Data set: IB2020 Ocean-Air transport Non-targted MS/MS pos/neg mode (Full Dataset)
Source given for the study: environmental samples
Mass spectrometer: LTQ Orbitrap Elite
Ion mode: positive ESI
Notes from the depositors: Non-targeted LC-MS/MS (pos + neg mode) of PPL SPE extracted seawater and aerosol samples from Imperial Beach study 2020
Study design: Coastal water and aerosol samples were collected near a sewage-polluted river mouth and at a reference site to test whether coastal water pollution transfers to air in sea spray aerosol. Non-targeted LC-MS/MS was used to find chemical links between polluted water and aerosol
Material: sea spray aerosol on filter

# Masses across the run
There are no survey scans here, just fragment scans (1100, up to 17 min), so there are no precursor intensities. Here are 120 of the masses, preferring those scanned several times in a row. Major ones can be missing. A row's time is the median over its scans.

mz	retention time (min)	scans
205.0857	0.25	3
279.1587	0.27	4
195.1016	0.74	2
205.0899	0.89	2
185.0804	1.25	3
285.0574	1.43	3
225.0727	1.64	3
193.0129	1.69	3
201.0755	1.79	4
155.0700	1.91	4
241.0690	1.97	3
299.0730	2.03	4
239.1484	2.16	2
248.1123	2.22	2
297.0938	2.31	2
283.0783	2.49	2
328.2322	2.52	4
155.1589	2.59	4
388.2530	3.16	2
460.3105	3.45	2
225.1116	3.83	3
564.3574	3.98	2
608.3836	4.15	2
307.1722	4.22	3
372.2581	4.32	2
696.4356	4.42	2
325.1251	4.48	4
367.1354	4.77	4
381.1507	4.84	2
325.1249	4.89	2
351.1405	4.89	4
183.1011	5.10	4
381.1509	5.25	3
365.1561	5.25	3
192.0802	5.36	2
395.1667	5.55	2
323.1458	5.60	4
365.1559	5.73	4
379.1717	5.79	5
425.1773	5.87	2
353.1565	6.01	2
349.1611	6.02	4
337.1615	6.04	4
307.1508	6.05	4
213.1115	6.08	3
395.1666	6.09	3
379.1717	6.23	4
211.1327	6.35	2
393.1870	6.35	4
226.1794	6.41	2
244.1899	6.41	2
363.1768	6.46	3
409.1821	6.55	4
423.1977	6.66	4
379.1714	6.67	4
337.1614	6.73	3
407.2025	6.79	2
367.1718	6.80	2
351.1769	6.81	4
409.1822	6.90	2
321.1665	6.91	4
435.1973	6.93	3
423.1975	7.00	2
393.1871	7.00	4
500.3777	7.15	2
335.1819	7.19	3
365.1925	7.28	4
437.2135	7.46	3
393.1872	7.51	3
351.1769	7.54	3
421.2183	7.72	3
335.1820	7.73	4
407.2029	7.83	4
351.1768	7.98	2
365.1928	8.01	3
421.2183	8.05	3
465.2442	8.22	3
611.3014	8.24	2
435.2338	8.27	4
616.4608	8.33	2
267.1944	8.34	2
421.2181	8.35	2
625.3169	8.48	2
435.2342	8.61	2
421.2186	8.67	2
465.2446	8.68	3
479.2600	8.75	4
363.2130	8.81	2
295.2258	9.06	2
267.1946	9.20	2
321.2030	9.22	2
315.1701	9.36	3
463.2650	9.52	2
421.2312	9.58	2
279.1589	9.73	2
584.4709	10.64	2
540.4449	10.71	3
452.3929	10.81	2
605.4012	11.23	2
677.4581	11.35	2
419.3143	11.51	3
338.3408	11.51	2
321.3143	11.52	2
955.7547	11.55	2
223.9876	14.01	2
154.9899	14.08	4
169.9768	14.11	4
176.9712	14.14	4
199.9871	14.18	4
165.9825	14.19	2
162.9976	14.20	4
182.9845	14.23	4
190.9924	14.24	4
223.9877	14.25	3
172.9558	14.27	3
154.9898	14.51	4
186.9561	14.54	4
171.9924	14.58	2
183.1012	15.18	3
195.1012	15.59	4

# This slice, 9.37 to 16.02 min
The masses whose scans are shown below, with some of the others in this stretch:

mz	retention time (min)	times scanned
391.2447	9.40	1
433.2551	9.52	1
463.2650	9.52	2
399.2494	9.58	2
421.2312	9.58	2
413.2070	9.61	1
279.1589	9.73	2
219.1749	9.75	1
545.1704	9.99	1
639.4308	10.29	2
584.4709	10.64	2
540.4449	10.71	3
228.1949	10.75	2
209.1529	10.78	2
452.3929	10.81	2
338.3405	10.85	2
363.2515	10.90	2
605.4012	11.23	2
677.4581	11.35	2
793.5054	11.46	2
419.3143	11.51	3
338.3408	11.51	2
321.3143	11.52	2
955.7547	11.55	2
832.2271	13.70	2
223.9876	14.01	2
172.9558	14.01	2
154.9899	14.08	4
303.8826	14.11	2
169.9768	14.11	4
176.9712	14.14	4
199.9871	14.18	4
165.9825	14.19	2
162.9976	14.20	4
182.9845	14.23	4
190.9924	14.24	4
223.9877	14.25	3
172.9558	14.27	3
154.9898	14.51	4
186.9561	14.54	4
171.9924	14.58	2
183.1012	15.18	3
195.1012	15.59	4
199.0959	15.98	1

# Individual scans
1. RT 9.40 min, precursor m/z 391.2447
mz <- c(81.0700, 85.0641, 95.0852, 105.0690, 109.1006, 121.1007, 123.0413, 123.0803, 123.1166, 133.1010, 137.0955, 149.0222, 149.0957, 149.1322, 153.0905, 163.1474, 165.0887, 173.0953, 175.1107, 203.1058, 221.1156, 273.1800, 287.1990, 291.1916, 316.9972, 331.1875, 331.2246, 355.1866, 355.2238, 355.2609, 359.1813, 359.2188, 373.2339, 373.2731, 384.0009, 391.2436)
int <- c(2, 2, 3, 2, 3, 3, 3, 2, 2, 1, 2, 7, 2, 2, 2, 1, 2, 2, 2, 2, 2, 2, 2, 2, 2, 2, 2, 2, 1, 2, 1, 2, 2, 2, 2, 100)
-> Tentative composition C21H36NaO5+.
Annotated peaks: 81.0700: C6H9+; 85.0641: C5H9O+; 95.0852: C7H11+; 105.0690: C8H9+; 109.1006: C8H13+; 121.1007: C9H13+; 123.0413: C5H8NaO2+; 123.0803: C8H11O+; 123.1166: C9H15+; 133.1010: C10H13+; 137.0955: C9H13O+; 149.0222: C8H5O3+; 149.0957: C10H13O+; 149.1322: C11H17+; 153.0905: C9H13O2+; 163.1474: C12H19+; 165.0887: C8H14NaO2+; 173.0953: C12H13O+; 175.1107: C12H15O+; 203.1058: C13H15O2+; 221.1156: C13H17O3+; 273.1800: C16H26NaO2+ (loss of C5H10O3); 287.1990: C19H27O2+; 291.1916: C16H28NaO3+ (loss of C5H8O2); 331.1875: C18H28NaO4+ (loss of C3H8O); 331.2246: C21H31O3+; 359.2188: C20H32NaO4+ (loss of CH4O); 373.2339: C21H34NaO4+ (loss of H2O); 391.2436: C21H36NaO5+ precursor

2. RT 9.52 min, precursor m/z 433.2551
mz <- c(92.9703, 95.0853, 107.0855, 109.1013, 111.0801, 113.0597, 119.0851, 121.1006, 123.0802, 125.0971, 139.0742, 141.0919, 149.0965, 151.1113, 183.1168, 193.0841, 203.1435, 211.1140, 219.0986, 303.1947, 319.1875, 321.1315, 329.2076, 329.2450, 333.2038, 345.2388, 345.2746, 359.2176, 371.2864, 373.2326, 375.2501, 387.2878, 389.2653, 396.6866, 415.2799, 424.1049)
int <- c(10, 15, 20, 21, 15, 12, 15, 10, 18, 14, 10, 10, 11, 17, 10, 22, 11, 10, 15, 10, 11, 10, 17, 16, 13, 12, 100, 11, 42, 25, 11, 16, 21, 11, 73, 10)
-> Losses from the precursor: CO2 to 389.2653, C2H4O2 to 373.2326. Fragments with one fitting formula: 151.1113 C10H15O+, 123.0802 C8H11O+, 121.1006 C9H13+, 119.0851 C9H11+, 113.0597 C6H9O2+, 111.0801 C7H11O+, 109.1013 C8H13+, 107.0855 C8H11+, 95.0853 C7H11+.

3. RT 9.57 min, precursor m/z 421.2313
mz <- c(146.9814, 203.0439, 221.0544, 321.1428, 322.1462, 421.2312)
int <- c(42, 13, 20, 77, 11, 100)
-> Likely formula C18H39O7P ([M+Na]+, ion C18H39NaO7P+).
Annotated peaks: 146.9814: C2H5NaO4P+; 203.0439: C6H13NaO4P+; 221.0544: C6H15NaO5P+; 321.1428: C12H27NaO6P+ (loss of C6H12O); 421.2312: C18H39NaO7P+ precursor
Chance of each structure for C18H39O7P [M+Na]+: Tri(butoxyethyl)phosphate, CCCCOCCOP(=O)(OCCOCCCC)OCCOCCCC: 0.17; other: 0.83

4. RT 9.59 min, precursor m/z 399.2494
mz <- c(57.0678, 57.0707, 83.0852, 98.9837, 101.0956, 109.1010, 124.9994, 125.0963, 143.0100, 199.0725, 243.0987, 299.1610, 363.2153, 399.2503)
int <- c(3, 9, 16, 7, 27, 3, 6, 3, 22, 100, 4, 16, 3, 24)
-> Appears at about the same time as scan 3, and together they fit one molecule, C18H39O7P, as [M+Na]+ there and [M+H]+ here. [M+H]+, C18H39O7P, CCCCOCCOP(=O)(OCCOCCCC)OCCOCCCC, Tri(butoxyethyl)phosphate [level 2].
Annotated peaks: 83.0852: C6H11+; 98.9837: H4O4P+; 101.0956: C6H13O+; 124.9994: C2H6O4P+; 143.0100: C2H8O5P+; 199.0725: C6H16O5P+; 243.0987: C8H20O6P+ (loss of C10H20O); 299.1610: C12H28O6P+ (loss of C6H12O); 399.2503: C18H40O7P+ precursor

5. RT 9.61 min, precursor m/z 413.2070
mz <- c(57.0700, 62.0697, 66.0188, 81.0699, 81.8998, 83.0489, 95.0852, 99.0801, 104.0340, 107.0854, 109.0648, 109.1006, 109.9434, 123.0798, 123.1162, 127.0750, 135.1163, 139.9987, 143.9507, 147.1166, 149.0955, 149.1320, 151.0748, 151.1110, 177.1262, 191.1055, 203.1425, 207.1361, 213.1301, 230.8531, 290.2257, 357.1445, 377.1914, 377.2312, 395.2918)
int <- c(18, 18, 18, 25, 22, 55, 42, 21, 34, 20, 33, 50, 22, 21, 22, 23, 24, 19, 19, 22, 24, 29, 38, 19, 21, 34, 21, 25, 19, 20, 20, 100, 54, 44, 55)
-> Losses from the precursor: HCl to 377.2312, C4H8 to 357.1445. Fragments with one fitting formula: 151.1110 C10H15O+, 149.1320 C11H17+, 149.0955 C10H13O+, 147.1166 C11H15+, 135.1163 C10H15+, 127.0750 C7H11O2+, 123.1162 C9H15+, 123.0798 C8H11O+, 109.1006 C8H13+, 109.0648 C7H9O+, 107.0854 C8H11+, 104.0340 C3H6NO3+, 99.0801 C6H11O+, 95.0852 C7H11+, 83.0489 C5H7O+, 81.0699 C6H9+, 57.0700 C4H9+.

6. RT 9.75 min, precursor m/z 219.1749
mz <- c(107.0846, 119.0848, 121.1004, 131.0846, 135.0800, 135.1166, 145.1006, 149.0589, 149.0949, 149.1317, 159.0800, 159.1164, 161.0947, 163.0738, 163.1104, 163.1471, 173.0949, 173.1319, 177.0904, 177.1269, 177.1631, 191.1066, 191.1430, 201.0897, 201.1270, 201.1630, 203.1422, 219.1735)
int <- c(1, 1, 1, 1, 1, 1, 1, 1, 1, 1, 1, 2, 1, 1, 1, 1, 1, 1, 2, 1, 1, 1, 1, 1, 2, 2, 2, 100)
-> The ion is C15H23O+. This scan alone may not settle the call.
Annotated peaks: 107.0846: C8H11+ (loss of C7H12O); 119.0848: C9H11+ (loss of C6H12O); 121.1004: C9H13+ (loss of C6H10O); 131.0846: C10H11+ (loss of C5H12O); 135.0800: C9H11O+ (loss of C6H12); 135.1166: C10H15+ (loss of C5H8O); 145.1006: C11H13+ (loss of C4H10O); 149.0949: C10H13O+ (loss of C5H10); 149.1317: C11H17+ (loss of C4H6O); 159.1164: C12H15+ (loss of C3H8O); 161.0947: C11H13O+ (loss of C4H10); 163.1104: C11H15O+ (loss of C4H8); 163.1471: C12H19+ (loss of C3H4O); 173.1319: C13H17+ (loss of C2H6O); 177.1269: C12H17O+ (loss of C3H6); 177.1631: C13H21+ (loss of C2H2O); 191.1430: C13H19O+ (loss of C2H4); 201.1630: C15H21+ (loss of H2O); 203.1422: C14H19O+ (loss of CH4); 219.1735: C15H23O+ precursor

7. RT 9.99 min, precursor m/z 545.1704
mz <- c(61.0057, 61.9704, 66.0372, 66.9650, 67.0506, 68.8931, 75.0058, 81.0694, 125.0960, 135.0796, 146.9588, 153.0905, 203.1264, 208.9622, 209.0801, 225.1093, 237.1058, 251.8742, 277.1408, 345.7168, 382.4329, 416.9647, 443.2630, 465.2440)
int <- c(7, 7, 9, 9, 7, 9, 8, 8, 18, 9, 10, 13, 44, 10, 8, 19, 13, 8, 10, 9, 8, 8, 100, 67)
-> Fragments with one fitting formula: 125.0960 C8H13O+, 81.0694 C6H9+.

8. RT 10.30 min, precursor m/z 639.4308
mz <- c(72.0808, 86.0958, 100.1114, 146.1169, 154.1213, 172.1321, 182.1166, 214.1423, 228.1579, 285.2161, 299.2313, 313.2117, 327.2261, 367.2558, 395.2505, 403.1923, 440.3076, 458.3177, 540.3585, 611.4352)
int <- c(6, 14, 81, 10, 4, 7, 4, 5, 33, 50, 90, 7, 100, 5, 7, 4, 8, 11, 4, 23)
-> Likely formula C33H58N4O8 ([M+H]+, ion C33H59N4O8+). Class: Peptidomimetics.
Annotated peaks: 72.0808: C4H10N+; 86.0958: C5H12N+; 100.1114: C6H14N+; 146.1169: C7H16NO2+; 154.1213: C9H16NO+; 172.1321: C9H18NO2+; 182.1166: C10H16NO2+; 214.1423: C11H20NO3+; 228.1579: C12H22NO3+; 285.2161: C15H29N2O3+; 299.2313: C16H31N2O3+; 313.2117: C16H29N2O4+; 327.2261: C17H31N2O4+; 367.2558: C20H35N2O4+; 395.2505: C21H35N2O5+; 611.4352: C32H59N4O7+ (loss of CO)

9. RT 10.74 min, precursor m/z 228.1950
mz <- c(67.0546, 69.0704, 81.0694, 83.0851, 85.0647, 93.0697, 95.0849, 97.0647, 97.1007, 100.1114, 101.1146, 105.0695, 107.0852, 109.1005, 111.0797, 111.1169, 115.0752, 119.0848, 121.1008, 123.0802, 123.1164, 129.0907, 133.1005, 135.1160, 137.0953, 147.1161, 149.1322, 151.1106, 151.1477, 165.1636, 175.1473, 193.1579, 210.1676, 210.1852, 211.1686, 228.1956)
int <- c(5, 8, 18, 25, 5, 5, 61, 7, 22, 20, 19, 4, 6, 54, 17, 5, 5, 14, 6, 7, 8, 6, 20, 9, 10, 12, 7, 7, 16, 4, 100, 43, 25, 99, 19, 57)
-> The ion is C13H26NO2+. Class: Fatty Acyls.
Annotated peaks: 67.0546: C5H7+ (loss of C8H19NO2); 69.0704: C5H9+ (loss of C8H17NO2); 81.0694: C6H9+ (loss of C7H17NO2); 83.0851: C6H11+ (loss of C7H15NO2); 85.0647: C5H9O+ (loss of C8H17NO); 93.0697: C7H9+; 95.0849: C7H11+ (loss of C6H15NO2); 97.0647: C6H9O+ (loss of C7H17NO); 97.1007: C7H13+ (loss of C6H13NO2); 100.1114: C6H14N+ (loss of C7H12O2); 105.0695: C8H9+; 107.0852: C8H11+; 109.1005: C8H13+ (loss of C5H13NO2); 111.0797: C7H11O+ (loss of C6H15NO); 111.1169: C8H15+ (loss of C5H11NO2); 115.0752: C6H11O2+ (loss of C7H15N); 119.0848: C9H11+; 121.1008: C9H13+; 123.0802: C8H11O+; 123.1164: C9H15+ (loss of C4H11NO2); 129.0907: C7H13O2+ (loss of C6H13N); 133.1005: C10H13+; 135.1160: C10H15+; 147.1161: C11H15+; 149.1322: C11H17+; 151.1106: C10H15O+; 151.1477: C11H19+ (loss of C2H7NO2); 165.1636: C12H21+ (loss of CH5NO2); 175.1473: C13H19+ (loss of 2 H2O + NH3); 193.1579: C13H21O+ (loss of H2O + NH3); 210.1852: C13H24NO+ (loss of H2O); 211.1686: C13H23O2+ (loss of NH3); 228.1956: C13H26NO2+ precursor

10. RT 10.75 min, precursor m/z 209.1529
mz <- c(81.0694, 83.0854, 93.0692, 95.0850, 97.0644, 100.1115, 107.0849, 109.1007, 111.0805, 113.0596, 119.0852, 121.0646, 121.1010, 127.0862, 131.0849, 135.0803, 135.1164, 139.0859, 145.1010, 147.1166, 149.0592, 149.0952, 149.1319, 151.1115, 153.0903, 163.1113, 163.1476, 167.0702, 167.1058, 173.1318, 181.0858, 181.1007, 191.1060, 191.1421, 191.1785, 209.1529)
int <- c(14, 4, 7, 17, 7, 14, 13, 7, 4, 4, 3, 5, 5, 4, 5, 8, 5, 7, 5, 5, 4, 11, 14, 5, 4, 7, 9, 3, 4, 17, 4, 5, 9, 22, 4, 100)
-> The ion is C13H21O2+.
Annotated peaks: 81.0694: C6H9+ (loss of C7H12O2); 83.0854: C6H11+ (loss of C7H10O2); 93.0692: C7H9+ (loss of C6H12O2); 95.0850: C7H11+ (loss of C6H10O2); 97.0644: C6H9O+ (loss of C7H12O); 107.0849: C8H11+ (loss of C5H10O2); 109.1007: C8H13+ (loss of C5H8O2); 111.0805: C7H11O+ (loss of C6H10O); 113.0596: C6H9O2+ (loss of C7H12); 119.0852: C9H11+ (loss of C4H10O2); 121.0646: C8H9O+ (loss of C5H12O); 121.1010: C9H13+ (loss of C4H8O2); 131.0849: C10H11+; 135.0803: C9H11O+ (loss of C4H10O); 135.1164: C10H15+ (loss of C3H6O2); 145.1010: C11H13+; 147.1166: C11H15+ (loss of C2H6O2); 149.0952: C10H13O+ (loss of C3H8O); 149.1319: C11H17+ (loss of C2H4O2); 151.1115: C10H15O+ (loss of C3H6O); 153.0903: C9H13O2+ (loss of C4H8); 163.1113: C11H15O+ (loss of C2H6O); 163.1476: C12H19+ (loss of CH2O2); 167.1058: C10H15O2+ (loss of C3H6); 173.1318: C13H17+ (loss of 2 H2O); 191.1421: C13H19O+ (loss of H2O); 209.1529: C13H21O2+ precursor

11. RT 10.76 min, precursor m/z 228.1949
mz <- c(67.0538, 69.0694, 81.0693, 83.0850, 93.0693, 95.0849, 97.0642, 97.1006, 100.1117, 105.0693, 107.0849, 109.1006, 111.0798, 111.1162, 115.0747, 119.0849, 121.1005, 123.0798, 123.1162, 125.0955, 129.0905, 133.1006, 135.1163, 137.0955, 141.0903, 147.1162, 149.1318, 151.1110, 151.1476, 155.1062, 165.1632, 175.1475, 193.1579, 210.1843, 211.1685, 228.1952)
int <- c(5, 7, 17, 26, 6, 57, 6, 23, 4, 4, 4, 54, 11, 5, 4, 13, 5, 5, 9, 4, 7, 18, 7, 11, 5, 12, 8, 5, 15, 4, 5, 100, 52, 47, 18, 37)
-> The ion is C13H26NO2+. Class: Fatty Acyls.
Annotated peaks: 67.0538: C5H7+ (loss of C8H19NO2); 69.0694: C5H9+ (loss of C8H17NO2); 81.0693: C6H9+ (loss of C7H17NO2); 83.0850: C6H11+ (loss of C7H15NO2); 93.0693: C7H9+; 95.0849: C7H11+ (loss of C6H15NO2); 97.0642: C6H9O+ (loss of C7H17NO); 97.1006: C7H13+ (loss of C6H13NO2); 107.0849: C8H11+; 109.1006: C8H13+ (loss of C5H13NO2); 111.0798: C7H11O+ (loss of C6H15NO); 111.1162: C8H15+ (loss of C5H11NO2); 115.0747: C6H11O2+ (loss of C7H15N); 119.0849: C9H11+; 121.1005: C9H13+; 123.0798: C8H11O+; 123.1162: C9H15+ (loss of C4H11NO2); 125.0955: C8H13O+ (loss of C5H13NO); 129.0905: C7H13O2+ (loss of C6H13N); 133.1006: C10H13+; 135.1163: C10H15+; 141.0903: C8H13O2+ (loss of C5H13N); 147.1162: C11H15+; 149.1318: C11H17+; 151.1110: C10H15O+; 151.1476: C11H19+ (loss of C2H7NO2); 155.1062: C9H15O2+ (loss of C4H11N); 165.1632: C12H21+ (loss of CH5NO2); 175.1475: C13H19+ (loss of 2 H2O + NH3); 193.1579: C13H21O+ (loss of H2O + NH3); 210.1843: C13H24NO+ (loss of H2O); 211.1685: C13H23O2+ (loss of NH3); 228.1952: C13H26NO2+ precursor

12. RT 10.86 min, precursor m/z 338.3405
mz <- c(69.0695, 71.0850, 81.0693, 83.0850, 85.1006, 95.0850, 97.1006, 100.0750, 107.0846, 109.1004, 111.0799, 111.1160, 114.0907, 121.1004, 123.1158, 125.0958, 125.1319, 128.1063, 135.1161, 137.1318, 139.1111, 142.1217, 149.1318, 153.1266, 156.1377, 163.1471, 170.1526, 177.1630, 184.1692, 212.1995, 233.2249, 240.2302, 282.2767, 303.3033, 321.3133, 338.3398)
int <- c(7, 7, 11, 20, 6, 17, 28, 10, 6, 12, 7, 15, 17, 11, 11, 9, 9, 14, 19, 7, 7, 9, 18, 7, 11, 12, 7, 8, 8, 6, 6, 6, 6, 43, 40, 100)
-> Lipid FA 22:1 amide (C22H43NO, [M+H]+), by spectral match.
Annotated peaks: 81.0693: C6H9+; 83.0850: C6H11+; 85.1006: C6H13+; 95.0850: C7H11+; 97.1006: C7H13+; 100.0750: C5H10NO+; 107.0846: C8H11+; 109.1004: C8H13+; 111.0799: C7H11O+; 111.1160: C8H15+; 114.0907: C6H12NO+; 121.1004: C9H13+; 123.1158: C9H15+; 125.0958: C8H13O+; 125.1319: C9H17+; 128.1063: C7H14NO+; 135.1161: C10H15+; 137.1318: C10H17+; 139.1111: C9H15O+ (loss of C13H29N); 142.1217: C8H16NO+ (loss of C14H28); 149.1318: C11H17+; 153.1266: C10H17O+ (loss of C12H27N); 156.1377: C9H18NO+ (loss of C13H26); 163.1471: C12H19+; 170.1526: C10H20NO+ (loss of C12H24); 177.1630: C13H21+; 184.1692: C11H22NO+ (loss of C11H22); 212.1995: C13H26NO+ (loss of C9H18); 240.2302: C15H30NO+ (loss of C7H14); 282.2767: C18H36NO+ (loss of C4H8); 303.3033: C22H39+ (loss of H2O + NH3); 321.3133: C22H41O+ (loss of NH3); 338.3398: C22H44NO+ precursor

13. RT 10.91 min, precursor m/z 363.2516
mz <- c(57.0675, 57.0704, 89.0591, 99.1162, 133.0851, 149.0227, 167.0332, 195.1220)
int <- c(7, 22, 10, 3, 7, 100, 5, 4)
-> Likely formula C22H34O4 ([M+H]+, ion C22H35O4+).
Annotated peaks: 57.0704: C4H9+; 149.0227: C8H5O3+; 167.0332: C8H7O4+ (loss of C14H28)
Chance of each structure for C22H34O4 [M+H]+: Diisoheptyl phthalate, CC(C)CCCCOC(=O)c1ccccc1C(=O)OCCCCC(C)C: 0.20; Diheptyl phthalate, CCCCCCCOC(=O)c1ccccc1C(=O)OCCCCCCC: 0.20; bis(2,4-dimethylpentan-3-yl) benzene-1,2-dicarboxylate, CC(C)C(OC(=O)c1ccccc1C(=O)OC(C(C)C)C(C)C)C(C)C: 0.05; other: 0.55

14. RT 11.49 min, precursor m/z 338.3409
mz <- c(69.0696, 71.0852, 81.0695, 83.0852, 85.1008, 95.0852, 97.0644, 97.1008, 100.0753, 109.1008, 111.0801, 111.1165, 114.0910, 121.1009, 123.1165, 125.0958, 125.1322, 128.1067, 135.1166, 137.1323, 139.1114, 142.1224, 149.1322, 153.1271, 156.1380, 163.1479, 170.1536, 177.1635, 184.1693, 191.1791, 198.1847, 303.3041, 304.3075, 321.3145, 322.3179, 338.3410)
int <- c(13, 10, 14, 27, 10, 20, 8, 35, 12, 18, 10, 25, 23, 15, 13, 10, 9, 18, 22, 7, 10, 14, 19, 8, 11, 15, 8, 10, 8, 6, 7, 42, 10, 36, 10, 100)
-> Lipid FA 22:1 amide (C22H43NO, [M+H]+), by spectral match. The chain is known only by its carbons and double bonds.
Annotated peaks: 69.0696: C5H9+; 71.0852: C5H11+; 81.0695: C6H9+; 83.0852: C6H11+; 85.1008: C6H13+; 95.0852: C7H11+; 97.0644: C6H9O+; 97.1008: C7H13+; 100.0753: C5H10NO+; 109.1008: C8H13+; 111.0801: C7H11O+; 111.1165: C8H15+; 114.0910: C6H12NO+; 121.1009: C9H13+; 123.1165: C9H15+; 125.0958: C8H13O+; 125.1322: C9H17+; 128.1067: C7H14NO+; 135.1166: C10H15+; 137.1323: C10H17+; 139.1114: C9H15O+ (loss of C13H29N); 142.1224: C8H16NO+ (loss of C14H28); 149.1322: C11H17+; 153.1271: C10H17O+ (loss of C12H27N); 156.1380: C9H18NO+ (loss of C13H26); 163.1479: C12H19+; 170.1536: C10H20NO+ (loss of C12H24); 177.1635: C13H21+; 184.1693: C11H22NO+ (loss of C11H22); 198.1847: C12H24NO+ (loss of C10H20); 303.3041: C22H39+ (loss of H2O + NH3); 321.3145: C22H41O+ (loss of NH3); 338.3410: C22H44NO+ precursor

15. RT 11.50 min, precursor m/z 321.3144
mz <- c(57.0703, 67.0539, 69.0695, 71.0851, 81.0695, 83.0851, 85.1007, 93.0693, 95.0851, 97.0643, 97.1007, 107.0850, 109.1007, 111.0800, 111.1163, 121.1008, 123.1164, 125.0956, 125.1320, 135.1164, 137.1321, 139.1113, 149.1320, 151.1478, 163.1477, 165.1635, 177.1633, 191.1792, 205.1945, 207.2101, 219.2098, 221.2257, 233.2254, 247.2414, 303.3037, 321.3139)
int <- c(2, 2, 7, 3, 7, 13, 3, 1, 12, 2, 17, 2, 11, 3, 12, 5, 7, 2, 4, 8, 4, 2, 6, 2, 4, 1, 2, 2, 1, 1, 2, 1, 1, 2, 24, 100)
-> Appears at about the same time as scan 14, and together they fit one molecule, C22H43NO, as [M+H]+ there and [M+H-NH3]+ here. So this ion is probably C22H41O+.
Annotated peaks: 57.0703: C4H9+; 67.0539: C5H7+; 69.0695: C5H9+; 71.0851: C5H11+; 81.0695: C6H9+; 83.0851: C6H11+; 85.1007: C6H13+; 93.0693: C7H9+; 95.0851: C7H11+; 97.0643: C6H9O+; 97.1007: C7H13+; 107.0850: C8H11+; 109.1007: C8H13+; 111.0800: C7H11O+; 111.1163: C8H15+; 121.1008: C9H13+; 123.1164: C9H15+ (loss of C13H26O); 125.0956: C8H13O+ (loss of C14H28); 125.1320: C9H17+ (loss of C13H24O); 135.1164: C10H15+ (loss of C12H26O); 137.1321: C10H17+ (loss of C12H24O); 139.1113: C9H15O+ (loss of C13H26); 149.1320: C11H17+ (loss of C11H24O); 151.1478: C11H19+ (loss of C11H22O); 163.1477: C12H19+ (loss of C10H22O); 165.1635: C12H21+ (loss of C10H20O); 177.1633: C13H21+ (loss of C9H20O); 191.1792: C14H23+ (loss of C8H18O); 205.1945: C15H25+ (loss of C7H16O); 207.2101: C15H27+ (loss of C7H14O); 219.2098: C16H27+ (loss of C6H14O); 221.2257: C16H29+ (loss of C6H12O); 233.2254: C17H29+ (loss of C5H12O); 247.2414: C18H31+ (loss of C4H10O); 303.3037: C22H39+ (loss of H2O); 321.3139: C22H41O+ precursor

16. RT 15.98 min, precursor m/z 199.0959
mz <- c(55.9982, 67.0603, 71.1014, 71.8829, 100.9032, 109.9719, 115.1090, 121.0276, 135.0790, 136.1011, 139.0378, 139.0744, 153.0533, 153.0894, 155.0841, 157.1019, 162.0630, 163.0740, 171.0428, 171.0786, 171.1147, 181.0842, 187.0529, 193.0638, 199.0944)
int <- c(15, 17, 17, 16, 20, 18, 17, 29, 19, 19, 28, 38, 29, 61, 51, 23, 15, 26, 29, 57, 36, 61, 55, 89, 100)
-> The ion is C10H15O4+. Another ion of the same compound would help confirm this.

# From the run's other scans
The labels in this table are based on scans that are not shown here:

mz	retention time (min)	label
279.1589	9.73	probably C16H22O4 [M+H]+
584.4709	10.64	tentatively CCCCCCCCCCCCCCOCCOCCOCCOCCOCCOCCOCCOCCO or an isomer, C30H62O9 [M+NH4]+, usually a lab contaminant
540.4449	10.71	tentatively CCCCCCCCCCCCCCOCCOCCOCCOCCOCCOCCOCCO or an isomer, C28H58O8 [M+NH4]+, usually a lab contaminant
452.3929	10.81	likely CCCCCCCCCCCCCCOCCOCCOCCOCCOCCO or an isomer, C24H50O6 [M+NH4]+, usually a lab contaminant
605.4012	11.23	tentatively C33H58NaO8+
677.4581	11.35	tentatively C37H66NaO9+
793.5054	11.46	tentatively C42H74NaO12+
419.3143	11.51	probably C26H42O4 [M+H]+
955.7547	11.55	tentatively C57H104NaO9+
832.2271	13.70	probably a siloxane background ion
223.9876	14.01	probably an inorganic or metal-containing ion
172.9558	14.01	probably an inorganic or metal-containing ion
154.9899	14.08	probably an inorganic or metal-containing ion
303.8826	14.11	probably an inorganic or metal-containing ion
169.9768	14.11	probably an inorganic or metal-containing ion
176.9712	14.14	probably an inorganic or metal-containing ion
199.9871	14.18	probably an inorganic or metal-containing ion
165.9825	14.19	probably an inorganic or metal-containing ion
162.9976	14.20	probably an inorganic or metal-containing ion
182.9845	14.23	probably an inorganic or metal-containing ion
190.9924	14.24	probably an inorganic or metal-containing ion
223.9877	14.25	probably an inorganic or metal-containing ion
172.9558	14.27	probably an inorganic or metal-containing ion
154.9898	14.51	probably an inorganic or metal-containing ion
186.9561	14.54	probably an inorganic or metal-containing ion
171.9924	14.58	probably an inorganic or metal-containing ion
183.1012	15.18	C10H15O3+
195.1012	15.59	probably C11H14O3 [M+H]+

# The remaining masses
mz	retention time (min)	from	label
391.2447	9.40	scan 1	tentatively C21H36NaO5+
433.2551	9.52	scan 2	unassigned
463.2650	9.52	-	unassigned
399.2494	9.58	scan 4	putatively Tri(butoxyethyl)phosphate, C18H39O7P [M+H]+, usually a lab contaminant
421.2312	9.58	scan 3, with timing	probably [M+Na]+ of the molecule that gives 399.2494 (putatively Tri(butoxyethyl)phosphate), usually a lab contaminant
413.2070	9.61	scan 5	unassigned
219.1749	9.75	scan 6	probably C15H23O+
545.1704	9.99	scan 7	unassigned
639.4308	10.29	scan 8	probably C33H58N4O8 [M+H]+
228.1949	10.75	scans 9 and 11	C13H26NO2+
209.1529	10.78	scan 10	C13H21O2+
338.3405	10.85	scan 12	putatively FA 22:1 amide, C22H43NO [M+H]+, usually a lab contaminant
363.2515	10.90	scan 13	probably C22H34O4 [M+H]+
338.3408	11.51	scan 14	putatively FA 22:1 amide, C22H43NO [M+H]+, usually a lab contaminant
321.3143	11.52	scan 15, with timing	probably [M+H-NH3]+ of the molecule that gives 338.3408 (putatively FA 22:1 amide), usually a lab contaminant
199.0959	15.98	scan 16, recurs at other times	probably C10H15O4+ (perhaps background, or a peak's tail)

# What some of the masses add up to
- At 9.58 min, 2 masses probably come from one molecule, putatively Tri(butoxyethyl)phosphate (C18H39O7P), usually a lab contaminant: 399.2494 [M+H]+ and 421.2312 [M+Na]+.
- At 11.51 min, 2 masses probably come from one molecule, putatively FA 22:1 amide (C22H43NO), usually a lab contaminant: 338.3408 [M+H]+ and 321.3143 [M+H-NH3]+.